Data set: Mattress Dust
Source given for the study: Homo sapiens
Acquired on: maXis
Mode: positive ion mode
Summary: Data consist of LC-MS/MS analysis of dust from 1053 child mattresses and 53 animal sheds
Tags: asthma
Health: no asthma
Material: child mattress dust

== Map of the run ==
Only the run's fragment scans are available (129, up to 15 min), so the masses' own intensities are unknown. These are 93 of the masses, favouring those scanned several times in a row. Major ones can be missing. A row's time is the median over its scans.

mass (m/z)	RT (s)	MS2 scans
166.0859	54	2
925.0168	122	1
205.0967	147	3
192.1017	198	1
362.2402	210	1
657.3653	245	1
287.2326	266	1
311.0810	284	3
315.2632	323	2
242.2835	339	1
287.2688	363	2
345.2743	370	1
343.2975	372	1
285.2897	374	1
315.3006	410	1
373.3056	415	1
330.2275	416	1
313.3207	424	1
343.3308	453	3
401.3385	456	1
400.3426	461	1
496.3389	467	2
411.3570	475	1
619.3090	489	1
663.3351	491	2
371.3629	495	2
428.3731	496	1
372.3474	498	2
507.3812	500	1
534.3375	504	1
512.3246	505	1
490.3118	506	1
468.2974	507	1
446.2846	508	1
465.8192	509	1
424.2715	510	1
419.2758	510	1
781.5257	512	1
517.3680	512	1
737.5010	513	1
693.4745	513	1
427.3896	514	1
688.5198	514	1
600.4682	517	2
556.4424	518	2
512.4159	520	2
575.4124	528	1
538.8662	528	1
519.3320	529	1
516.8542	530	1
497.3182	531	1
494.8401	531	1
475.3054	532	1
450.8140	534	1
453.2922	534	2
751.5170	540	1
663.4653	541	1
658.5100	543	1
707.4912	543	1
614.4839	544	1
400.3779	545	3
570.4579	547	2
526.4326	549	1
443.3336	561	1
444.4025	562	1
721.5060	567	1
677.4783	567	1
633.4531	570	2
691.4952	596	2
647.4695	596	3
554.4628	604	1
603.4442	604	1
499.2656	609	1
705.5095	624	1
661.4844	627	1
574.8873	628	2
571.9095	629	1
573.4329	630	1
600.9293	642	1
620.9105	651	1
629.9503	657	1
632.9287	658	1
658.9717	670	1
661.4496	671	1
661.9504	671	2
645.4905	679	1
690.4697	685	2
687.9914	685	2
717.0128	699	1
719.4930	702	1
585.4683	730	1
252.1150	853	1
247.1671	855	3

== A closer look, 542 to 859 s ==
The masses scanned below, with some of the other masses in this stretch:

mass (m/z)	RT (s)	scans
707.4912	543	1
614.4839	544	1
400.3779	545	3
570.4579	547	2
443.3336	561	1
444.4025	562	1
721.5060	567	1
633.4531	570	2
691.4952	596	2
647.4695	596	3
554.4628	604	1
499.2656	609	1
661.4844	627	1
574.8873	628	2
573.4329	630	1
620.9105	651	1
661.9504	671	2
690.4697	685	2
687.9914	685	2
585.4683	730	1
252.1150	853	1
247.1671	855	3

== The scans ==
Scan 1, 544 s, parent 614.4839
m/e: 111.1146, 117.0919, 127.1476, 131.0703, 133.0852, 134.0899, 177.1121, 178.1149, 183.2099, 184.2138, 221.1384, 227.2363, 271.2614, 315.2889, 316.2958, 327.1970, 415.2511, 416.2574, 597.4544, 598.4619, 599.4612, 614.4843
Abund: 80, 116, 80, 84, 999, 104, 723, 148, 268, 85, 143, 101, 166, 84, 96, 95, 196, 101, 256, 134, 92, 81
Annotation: [M+NH4]+ of C31H64O10; a weak lead is CCCCCCCCCCCCCOCCOCCOCCOCCOCCOCCOCCOCCOCCO or something close to it. Estimated probability 0.51. Likely class: Organooxygen compounds.
Peaks:
  117.0919 C6H13O2+
  127.1476 C9H19+
  131.0703 C6H11O3+
  133.0852 C6H13O3+
  177.1121 C8H17O4+
  183.2099 C13H27+
  221.1384 C10H21O5+
  227.2363 C15H31O+
  271.2614 C17H35O2+
  315.2889 C19H39O3+
  415.2511 C18H39O10+
  597.4544 C31H65O10+
  614.4843 precursor
Ranked candidates for C31H64O10 [M+NH4]+:
  CCCCCCCCCCCCCOCCOCCOCCOCCOCCOCCOCCOCCOCCO 0.37
  CC(C)CCCCCCCCCCOCCOCCOCCOCCOCCOCCOCCOCCOCCO 0.06
  CCCCCCCCCCC(C)COCCOCCOCCOCCOCCOCCOCCOCCOCCO 0.04
  other 0.53

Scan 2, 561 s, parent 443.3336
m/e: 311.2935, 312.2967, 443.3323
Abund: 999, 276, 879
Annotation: Likely formula C23H48O6 ([M+Na]+, ion C23H48NaO6+). This ion alone may not settle the call. Estimated probability 0.89.
Peaks:
  311.2935 C20H39O2+
  443.3323 precursor

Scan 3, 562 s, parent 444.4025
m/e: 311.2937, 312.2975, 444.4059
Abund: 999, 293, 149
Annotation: Ion formula probably C26H54NO4+. Estimated probability 0.68.
Peaks:
  311.2937 C20H39O2+
  444.4059 precursor
Ranked candidates for C26H54NO4 [M]+:
  CCCCCCCCCCCCCCCCCC(=O)OCC[N+](C)(C)CCOCCO (in silico) 0.11
  other 0.89

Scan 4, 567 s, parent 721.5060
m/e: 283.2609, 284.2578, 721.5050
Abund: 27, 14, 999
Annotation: Likely formula C36H74O12 ([M+Na]+, ion C36H74NaO12+). This ion alone may not settle the call. Estimated probability 0.89.
Peaks:
  283.2609 C18H35O2+
  721.5050 precursor

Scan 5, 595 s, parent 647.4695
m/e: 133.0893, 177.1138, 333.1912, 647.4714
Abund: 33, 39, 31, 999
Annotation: Likely formula C33H68O10 ([M+Na]+, ion C33H68NaO10+). A better scan would help confirm this. Estimated probability 0.72.
Peaks:
  177.1138 C8H17O4+
  647.4714 precursor
Ranked candidates for C33H68O10 [M+Na]+:
  CCCCCCCCCCCCCCCOCCOCCOCCOCCOCCOCCOCCOCCOCCO 0.17
  CCCCCCCCCCCCOCC(C)OCC(C)OCC(C)OCCOCCOCCOCCOCCOCCO 0.07
  CCCCCCCCCCCCCOCCOCCOCCOCCOCCOCCOCCOCCOCCOCC 0.06
  other 0.70

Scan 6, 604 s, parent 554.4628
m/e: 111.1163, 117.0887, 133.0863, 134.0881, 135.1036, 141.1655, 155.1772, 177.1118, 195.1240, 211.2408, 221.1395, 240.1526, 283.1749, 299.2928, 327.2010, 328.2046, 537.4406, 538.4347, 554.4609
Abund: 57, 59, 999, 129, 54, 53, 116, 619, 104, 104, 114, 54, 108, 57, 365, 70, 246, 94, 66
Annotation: [M+NH4]+ of C29H60O8; a weak lead is CCCCCCCCCCCCCCCOCCOCCOCCOCCOCCOCCOCCO or something close to it. Estimated probability 0.54. Likely class: Organooxygen compounds.
Peaks:
  111.1163 C8H15+
  141.1655 C10H21+
  195.1240 C8H19O5+
  211.2408 C15H31+
  283.1749 C12H27O7+
  299.2928 C19H39O2+
  327.2010 C14H31O8+
  537.4406 C29H61O8+
  538.4347 C28H60NO8+
  554.4609 precursor

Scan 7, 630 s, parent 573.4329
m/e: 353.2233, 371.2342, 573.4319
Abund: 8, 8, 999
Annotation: Ion formula C30H62NaO8+; adduct and structure open. This ion alone may not settle the call.

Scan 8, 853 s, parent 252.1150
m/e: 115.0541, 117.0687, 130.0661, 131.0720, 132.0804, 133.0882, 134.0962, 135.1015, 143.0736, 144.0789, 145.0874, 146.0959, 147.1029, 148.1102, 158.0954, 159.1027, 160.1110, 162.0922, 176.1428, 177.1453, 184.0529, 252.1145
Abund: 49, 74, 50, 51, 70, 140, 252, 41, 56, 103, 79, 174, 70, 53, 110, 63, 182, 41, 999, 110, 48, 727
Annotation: Candidate ion formulas, none certain: C14H19ClNO+ 0.45. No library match.

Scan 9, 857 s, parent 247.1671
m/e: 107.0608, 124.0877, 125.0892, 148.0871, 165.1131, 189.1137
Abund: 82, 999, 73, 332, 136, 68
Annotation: Ion formula probably C12H19N6+. Estimated probability 0.74.
Peaks:
  107.0608 C6H7N2+
  124.0877 C6H10N3+
  148.0871 C8H10N3+
  165.1131 C8H13N4+
  189.1137 C10H13N4+

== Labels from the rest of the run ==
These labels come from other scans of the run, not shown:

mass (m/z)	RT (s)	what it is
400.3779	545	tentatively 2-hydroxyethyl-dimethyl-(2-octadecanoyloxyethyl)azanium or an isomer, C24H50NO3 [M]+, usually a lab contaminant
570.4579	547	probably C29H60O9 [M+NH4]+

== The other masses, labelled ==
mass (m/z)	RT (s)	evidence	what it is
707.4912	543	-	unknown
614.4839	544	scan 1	tentatively CCCCCCCCCCCCCOCCOCCOCCOCCOCCOCCOCCOCCOCCO or an isomer, C31H64O10 [M+NH4]+, usually a lab contaminant
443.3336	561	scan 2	probably C23H48O6 [M+Na]+
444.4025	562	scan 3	tentatively C26H54NO4+
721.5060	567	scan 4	probably C36H74O12 [M+Na]+
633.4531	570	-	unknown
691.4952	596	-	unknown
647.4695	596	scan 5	probably C33H68O10 [M+Na]+
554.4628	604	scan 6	tentatively CCCCCCCCCCCCCCCOCCOCCOCCOCCOCCOCCOCCO or an isomer, C29H60O8 [M+NH4]+, usually a lab contaminant
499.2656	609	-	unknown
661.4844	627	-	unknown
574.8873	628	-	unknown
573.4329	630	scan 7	probably C30H62NaO8+
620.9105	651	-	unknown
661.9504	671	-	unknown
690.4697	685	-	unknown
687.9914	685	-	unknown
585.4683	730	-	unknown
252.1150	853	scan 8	unknown
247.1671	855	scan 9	tentatively C12H19N6+